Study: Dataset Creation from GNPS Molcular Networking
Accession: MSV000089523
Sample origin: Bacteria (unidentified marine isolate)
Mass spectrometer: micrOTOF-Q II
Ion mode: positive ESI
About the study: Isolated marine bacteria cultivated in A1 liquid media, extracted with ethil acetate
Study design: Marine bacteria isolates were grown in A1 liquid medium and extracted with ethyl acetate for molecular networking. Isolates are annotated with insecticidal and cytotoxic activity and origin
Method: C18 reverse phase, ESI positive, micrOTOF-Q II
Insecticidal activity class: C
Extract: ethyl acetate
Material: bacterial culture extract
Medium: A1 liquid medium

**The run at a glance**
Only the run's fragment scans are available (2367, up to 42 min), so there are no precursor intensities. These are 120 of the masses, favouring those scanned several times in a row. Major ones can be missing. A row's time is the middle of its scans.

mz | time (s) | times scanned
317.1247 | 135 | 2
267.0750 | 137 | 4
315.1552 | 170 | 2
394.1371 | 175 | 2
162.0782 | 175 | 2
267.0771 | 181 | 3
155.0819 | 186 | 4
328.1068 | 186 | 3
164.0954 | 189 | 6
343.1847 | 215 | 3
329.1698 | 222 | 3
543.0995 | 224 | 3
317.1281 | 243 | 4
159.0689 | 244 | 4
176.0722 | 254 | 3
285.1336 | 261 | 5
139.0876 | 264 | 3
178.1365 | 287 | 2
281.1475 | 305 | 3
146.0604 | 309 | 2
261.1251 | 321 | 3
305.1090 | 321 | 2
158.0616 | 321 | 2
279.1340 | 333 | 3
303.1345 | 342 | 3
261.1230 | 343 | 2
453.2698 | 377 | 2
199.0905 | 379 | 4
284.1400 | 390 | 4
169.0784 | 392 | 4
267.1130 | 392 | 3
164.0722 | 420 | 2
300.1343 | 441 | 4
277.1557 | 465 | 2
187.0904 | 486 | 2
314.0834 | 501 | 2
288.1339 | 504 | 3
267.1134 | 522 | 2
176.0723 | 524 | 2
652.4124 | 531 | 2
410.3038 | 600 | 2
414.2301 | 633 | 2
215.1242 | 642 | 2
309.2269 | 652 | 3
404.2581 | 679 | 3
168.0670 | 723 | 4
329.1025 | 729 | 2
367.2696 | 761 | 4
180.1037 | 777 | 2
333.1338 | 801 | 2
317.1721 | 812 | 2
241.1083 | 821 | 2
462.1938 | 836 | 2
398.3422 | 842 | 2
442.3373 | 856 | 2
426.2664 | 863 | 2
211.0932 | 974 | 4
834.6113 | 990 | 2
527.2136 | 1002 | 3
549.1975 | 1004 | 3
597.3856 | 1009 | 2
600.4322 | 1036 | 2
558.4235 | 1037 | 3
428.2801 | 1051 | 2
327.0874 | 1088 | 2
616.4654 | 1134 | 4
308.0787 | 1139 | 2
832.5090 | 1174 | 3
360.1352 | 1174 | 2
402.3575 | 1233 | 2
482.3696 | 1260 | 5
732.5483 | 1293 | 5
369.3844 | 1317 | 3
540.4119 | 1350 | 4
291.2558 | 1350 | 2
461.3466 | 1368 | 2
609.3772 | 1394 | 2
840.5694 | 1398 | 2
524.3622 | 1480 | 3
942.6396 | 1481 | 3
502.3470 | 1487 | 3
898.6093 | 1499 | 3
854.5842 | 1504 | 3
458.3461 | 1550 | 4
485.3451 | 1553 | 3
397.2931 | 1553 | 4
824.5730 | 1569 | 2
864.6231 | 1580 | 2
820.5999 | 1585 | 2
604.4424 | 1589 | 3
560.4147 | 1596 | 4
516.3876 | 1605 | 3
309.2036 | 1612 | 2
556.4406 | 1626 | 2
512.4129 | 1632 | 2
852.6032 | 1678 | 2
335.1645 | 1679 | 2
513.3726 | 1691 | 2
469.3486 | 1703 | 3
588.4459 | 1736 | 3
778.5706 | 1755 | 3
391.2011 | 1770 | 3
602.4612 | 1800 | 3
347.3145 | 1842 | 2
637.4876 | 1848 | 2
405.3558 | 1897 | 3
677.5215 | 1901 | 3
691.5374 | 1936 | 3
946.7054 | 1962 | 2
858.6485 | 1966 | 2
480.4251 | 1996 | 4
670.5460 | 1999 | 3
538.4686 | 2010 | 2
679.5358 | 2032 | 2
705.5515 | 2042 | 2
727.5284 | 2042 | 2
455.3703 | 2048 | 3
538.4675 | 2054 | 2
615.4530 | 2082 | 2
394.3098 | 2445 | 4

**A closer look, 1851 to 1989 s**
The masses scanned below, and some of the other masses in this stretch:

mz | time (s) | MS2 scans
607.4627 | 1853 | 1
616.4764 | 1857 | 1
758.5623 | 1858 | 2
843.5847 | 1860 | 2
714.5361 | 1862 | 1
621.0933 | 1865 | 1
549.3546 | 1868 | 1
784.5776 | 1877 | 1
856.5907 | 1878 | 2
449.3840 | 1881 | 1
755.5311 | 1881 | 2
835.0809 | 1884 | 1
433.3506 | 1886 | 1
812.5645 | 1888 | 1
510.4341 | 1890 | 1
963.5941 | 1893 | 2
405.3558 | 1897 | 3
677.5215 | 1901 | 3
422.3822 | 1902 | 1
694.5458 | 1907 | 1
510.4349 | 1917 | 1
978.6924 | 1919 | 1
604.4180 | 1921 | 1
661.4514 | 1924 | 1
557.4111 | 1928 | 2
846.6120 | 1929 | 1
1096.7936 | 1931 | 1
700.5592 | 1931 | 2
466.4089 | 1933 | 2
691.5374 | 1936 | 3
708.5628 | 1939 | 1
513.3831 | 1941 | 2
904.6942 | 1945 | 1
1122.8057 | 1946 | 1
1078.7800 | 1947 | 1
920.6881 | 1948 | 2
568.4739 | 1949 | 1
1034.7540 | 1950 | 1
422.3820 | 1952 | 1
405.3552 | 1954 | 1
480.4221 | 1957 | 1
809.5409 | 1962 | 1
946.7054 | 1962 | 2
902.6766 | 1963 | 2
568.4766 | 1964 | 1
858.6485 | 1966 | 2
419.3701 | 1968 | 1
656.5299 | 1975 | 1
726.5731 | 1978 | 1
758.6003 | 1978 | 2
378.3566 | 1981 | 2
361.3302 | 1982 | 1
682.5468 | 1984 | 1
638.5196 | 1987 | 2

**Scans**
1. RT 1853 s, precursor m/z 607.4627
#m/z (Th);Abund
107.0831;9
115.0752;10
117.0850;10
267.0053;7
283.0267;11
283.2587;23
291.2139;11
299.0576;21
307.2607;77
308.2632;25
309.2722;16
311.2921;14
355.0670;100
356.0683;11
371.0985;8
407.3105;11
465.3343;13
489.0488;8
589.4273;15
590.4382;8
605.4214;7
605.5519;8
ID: Likely siloxane background ion. This scan alone may not settle the call. Confidence 0.89.

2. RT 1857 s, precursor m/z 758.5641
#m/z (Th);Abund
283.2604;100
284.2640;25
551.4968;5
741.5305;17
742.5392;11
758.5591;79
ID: [M+NH4]+ of C38H76O13; a weak lead is CCCCCCCCCCCCCCCC(=O)OCCOCCOCCOCCOCCOCCOCCOCCOCCOCCOCCO or something close to it. Confidence 0.67.
Peak assignments:
  283.2604 = C18H35O2+
  551.4968 = C35H67O4+
  741.5305 = C38H77O13+ (loss of NH3)
  758.5591 = C38H80NO13+ precursor

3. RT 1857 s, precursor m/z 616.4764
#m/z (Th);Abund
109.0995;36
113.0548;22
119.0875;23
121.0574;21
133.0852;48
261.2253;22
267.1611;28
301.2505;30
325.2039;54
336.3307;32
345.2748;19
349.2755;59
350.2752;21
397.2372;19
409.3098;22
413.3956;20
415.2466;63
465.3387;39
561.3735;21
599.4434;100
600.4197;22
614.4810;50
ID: Precursor loses NH3 to 599.4434, C8H13NO5 to 413.3956. No confident formula. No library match.

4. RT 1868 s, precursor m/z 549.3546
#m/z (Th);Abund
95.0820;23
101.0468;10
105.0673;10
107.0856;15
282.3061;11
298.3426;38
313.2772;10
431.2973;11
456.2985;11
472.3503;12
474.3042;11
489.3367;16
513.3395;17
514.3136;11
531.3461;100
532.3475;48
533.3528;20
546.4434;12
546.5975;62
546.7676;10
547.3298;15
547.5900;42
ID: Precursor loses H2O + NH3 to 514.3136. By mass alone: 107.0856 C8H11+. No confident formula. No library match.

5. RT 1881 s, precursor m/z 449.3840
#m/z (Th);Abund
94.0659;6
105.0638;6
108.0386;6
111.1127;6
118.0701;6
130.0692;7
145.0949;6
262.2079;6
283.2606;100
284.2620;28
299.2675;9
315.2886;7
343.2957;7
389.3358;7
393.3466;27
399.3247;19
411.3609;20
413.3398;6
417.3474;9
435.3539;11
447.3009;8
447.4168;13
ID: By mass alone: 145.0949 C6H13N2O2+, 105.0638 C3H9N2O2+, 94.0659 C6H8N+. Formula candidates: C26H49N4O2+ 0.36. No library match.

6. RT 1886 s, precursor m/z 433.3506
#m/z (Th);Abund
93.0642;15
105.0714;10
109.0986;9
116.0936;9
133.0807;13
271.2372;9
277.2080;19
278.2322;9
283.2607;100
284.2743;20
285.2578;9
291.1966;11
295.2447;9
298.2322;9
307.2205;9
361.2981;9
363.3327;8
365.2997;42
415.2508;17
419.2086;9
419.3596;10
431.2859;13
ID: Ion formula probably C24H49O6+. Confidence 0.58.
Peak assignments:
  283.2607 = C18H35O2+
  285.2578 = C21H33+
  365.2997 = C23H41O3+
Ranked candidates for C24H48O6 [M+H]+:
  2-[2-[2-(2-hydroxyethoxy)ethoxy]ethoxy]ethyl hexadecanoate, CCCCCCCCCCCCCCCC(=O)OCCOCCOCCOCCO 21%
  none of these 79%

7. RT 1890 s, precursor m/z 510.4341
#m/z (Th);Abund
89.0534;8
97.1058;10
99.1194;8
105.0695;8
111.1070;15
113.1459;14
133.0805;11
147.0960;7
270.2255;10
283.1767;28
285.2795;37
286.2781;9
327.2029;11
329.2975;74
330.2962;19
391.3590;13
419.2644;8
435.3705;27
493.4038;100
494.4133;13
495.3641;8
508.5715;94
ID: Precursor loses NH3 to 493.4038. No confident formula. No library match.

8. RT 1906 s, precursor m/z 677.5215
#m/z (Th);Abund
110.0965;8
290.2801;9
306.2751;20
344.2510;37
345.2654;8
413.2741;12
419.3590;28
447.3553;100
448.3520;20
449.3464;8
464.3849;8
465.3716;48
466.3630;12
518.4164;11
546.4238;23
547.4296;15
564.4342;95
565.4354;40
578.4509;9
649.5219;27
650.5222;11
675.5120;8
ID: Precursor loses CO to 649.5219. By mass alone: 110.0965 C7H12N+. No confident formula. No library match.

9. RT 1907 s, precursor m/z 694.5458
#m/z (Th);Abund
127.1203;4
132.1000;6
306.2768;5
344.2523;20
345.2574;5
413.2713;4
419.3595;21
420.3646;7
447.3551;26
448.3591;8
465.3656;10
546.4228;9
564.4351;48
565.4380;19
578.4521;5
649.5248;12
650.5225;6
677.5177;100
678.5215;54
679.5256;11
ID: Precursor loses NH3 to 677.5177, CH3NO to 649.5248. Formula candidates: C37H76NO10+ 0.29; C44H72NO5+ 0.11; C43H72N3O4+ 0.11. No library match.

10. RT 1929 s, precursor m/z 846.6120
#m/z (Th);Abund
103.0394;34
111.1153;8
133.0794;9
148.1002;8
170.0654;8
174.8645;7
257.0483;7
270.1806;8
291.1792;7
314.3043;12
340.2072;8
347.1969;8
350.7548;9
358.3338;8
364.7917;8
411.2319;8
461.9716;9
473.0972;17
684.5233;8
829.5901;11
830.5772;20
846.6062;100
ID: By mass alone: 111.1153 C8H15+. No confident formula. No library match.

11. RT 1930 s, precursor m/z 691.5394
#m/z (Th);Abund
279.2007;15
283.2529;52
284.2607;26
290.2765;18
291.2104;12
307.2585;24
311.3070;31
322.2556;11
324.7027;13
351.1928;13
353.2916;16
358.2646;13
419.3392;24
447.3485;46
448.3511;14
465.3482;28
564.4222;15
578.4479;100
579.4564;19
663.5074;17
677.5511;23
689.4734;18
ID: Precursor loses C2H4 to 663.5074. Formula candidates: C37H76N2O7P+ 0.09. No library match.

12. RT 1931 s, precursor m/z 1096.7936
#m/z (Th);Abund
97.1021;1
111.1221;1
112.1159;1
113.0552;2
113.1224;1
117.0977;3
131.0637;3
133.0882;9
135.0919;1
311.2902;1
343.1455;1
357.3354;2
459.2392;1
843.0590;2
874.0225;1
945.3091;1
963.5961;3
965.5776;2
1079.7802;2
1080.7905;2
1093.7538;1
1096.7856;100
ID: The ion is C54H114NO20+. This scan alone may not settle the call.

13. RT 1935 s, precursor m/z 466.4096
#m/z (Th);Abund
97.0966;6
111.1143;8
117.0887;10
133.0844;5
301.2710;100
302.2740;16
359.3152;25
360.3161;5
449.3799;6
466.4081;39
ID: Likely formula C25H52O6 ([M+NH4]+, ion C25H56NO6+). Much of the strong signal is not assigned to this ion.

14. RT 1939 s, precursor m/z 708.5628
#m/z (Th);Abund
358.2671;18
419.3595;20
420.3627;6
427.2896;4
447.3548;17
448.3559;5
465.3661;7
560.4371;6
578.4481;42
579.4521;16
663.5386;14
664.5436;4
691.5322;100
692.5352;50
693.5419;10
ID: Precursor loses NH3 to 691.5322, CH3NO to 663.5386. No confident formula. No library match.

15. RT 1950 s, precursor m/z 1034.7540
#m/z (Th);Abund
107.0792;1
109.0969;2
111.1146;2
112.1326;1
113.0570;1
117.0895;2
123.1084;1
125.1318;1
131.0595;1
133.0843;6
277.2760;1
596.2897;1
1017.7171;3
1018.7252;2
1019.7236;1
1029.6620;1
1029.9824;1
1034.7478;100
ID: Precursor loses NH3 to 1017.7171. By mass alone: 125.1318 C9H17+, 111.1146 C8H15+, 107.0792 C3H11N2O2+. No confident formula. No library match.

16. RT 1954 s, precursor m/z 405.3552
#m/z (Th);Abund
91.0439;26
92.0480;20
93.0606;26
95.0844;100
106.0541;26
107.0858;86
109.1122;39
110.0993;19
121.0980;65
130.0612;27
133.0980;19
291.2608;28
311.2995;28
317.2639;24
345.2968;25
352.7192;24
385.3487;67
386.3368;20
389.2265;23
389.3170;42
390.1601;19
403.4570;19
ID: Ion formula probably C23H49O5+. This ion alone may not settle the call. Much of the strong signal is not assigned to this ion.

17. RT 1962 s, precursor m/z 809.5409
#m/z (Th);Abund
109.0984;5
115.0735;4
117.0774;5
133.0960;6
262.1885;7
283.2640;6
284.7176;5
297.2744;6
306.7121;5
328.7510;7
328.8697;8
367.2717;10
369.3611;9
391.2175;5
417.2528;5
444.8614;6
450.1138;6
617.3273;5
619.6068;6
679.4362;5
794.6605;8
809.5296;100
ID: Ion formula probably C40H82KO13+. This ion alone may not settle the call.

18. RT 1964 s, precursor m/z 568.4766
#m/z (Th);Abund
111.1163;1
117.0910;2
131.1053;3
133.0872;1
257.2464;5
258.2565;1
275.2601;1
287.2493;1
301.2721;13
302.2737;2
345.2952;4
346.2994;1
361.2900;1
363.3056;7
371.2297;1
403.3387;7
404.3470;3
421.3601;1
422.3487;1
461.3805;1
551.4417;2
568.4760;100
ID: Likely formula C30H62O8 ([M+NH4]+, ion C30H66NO8+). Confidence 0.83. Class: Organooxygen compounds.
Peak assignments:
  111.1163 = C8H15+
  117.0910 = C6H13O2+
  131.1053 = C7H15O2+
  257.2464 = C16H33O2+
  301.2721 = C18H37O3+
  363.3056 = C20H43O5+
  422.3487 = C22H48NO6+
  568.4760 = C30H66NO8+ precursor

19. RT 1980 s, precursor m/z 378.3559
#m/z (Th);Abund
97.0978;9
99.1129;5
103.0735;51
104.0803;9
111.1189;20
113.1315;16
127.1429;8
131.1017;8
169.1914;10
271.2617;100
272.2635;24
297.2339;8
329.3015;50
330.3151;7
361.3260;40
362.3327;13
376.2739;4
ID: Likely formula C21H44O4 ([M+NH4]+, ion C21H48NO4+). Much of the strong signal is not assigned to this ion.

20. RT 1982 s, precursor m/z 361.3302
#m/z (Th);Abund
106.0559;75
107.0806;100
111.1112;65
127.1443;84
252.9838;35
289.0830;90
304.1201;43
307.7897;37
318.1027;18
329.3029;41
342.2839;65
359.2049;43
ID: Appears at about the same time as scan 19, and together they fit one molecule, C21H44O4, as [M+NH4]+ there and [M+H]+ here. That would make the ion C21H45O4+.

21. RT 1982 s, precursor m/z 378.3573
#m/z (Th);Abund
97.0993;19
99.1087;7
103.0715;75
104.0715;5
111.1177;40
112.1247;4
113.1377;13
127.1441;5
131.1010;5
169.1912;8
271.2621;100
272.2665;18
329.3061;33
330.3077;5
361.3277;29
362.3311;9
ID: Likely formula C21H44O4 ([M+NH4]+, ion C21H48NO4+). Much of the strong signal is not assigned to this ion.

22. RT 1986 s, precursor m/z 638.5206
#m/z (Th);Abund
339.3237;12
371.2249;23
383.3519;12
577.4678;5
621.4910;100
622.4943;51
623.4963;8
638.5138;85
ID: Likely formula C34H68O9 ([M+NH4]+, ion C34H72NO9+). Confidence 0.86.
Peak assignments:
  339.3237 = C22H43O2+
  371.2249 = C16H35O9+
  577.4678 = C32H65O8+ (loss of C2H7NO)
  621.4910 = C34H69O9+ (loss of NH3)
  638.5138 = C34H72NO9+ precursor
Ranked candidates for C34H68O9 [M+NH4]+:
  CCCCCCCCC=CCCCCCCCCOCCOCCOCCOCCOCCOCCOCCOCCO 40%
  none of these 60%

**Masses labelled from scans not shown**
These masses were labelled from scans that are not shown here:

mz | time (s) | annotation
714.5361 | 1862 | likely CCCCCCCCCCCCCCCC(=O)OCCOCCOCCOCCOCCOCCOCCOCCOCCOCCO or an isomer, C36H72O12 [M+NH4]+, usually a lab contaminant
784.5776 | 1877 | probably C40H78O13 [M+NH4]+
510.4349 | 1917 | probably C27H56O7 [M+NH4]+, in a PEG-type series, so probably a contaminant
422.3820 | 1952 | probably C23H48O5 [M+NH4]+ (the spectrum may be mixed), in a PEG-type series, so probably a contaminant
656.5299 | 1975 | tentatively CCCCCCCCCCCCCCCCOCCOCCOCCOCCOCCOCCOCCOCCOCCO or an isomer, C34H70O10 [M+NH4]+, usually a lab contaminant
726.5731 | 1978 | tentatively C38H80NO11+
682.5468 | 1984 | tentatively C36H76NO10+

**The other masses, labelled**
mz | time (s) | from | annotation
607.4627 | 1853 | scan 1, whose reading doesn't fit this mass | no label
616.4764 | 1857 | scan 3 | no label
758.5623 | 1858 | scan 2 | tentatively CCCCCCCCCCCCCCCC(=O)OCCOCCOCCOCCOCCOCCOCCOCCOCCOCCOCCO or an isomer, C38H76O13 [M+NH4]+, usually a lab contaminant
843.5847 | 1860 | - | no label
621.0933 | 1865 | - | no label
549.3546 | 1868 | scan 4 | no label
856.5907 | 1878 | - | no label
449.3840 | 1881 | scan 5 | no label
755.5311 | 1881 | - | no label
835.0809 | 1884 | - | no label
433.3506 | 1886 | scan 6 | tentatively C24H49O6+
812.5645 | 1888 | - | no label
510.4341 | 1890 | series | likely an ethoxylated polymer, one of a series with steps of C2H4O
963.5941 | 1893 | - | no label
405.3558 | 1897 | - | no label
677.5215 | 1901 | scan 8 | no label
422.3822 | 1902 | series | likely an ethoxylated polymer, one of a series with steps of C2H4O
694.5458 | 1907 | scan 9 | no label
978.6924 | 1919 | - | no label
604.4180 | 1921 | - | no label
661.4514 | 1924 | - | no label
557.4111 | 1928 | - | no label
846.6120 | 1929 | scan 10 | no label
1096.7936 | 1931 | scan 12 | probably C54H114NO20+
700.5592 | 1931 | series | likely an ethoxylated polymer, one of a series with steps of C2H4O
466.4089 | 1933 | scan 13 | probably C25H52O6 [M+NH4]+ (the spectrum may be mixed), in a PEG-type series, so probably a contaminant
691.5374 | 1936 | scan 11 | no label
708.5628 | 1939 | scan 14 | no label
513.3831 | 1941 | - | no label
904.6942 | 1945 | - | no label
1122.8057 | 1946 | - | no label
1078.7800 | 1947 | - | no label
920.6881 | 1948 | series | likely an ethoxylated polymer, one of a series with steps of C2H4O
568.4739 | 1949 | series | likely an ethoxylated polymer, one of a series with steps of C2H4O
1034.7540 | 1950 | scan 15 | no label
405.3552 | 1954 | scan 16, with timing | probably [M+H]+ of the molecule that gives 422.3820 (C23H48O5), in a PEG-type series, so probably a contaminant
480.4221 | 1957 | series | likely an ethoxylated polymer, one of a series with steps of C2H4O
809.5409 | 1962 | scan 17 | tentatively C40H82KO13+
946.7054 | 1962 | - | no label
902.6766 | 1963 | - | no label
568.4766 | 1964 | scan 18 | probably C30H62O8 [M+NH4]+, in a PEG-type series, so probably a contaminant
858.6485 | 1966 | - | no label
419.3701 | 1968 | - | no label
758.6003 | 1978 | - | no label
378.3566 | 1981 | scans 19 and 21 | probably C21H44O4 [M+NH4]+ (the spectrum may be mixed), in a PEG-type series, so probably a contaminant
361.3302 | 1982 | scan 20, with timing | probably [M+H]+ of the molecule that gives 378.3566 (C21H44O4), in a PEG-type series, so probably a contaminant
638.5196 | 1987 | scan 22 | probably C34H68O9 [M+NH4]+

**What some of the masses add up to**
- At 1952 s, 2 masses probably come from one molecule, C23H48O5, in a PEG-type series, so probably a contaminant: 422.3820 [M+NH4]+ and 405.3552 [M+H]+.
- At 1981 s, 2 masses probably come from one molecule, C21H44O4, in a PEG-type series, so probably a contaminant: 378.3566 [M+NH4]+ and 361.3302 [M+H]+.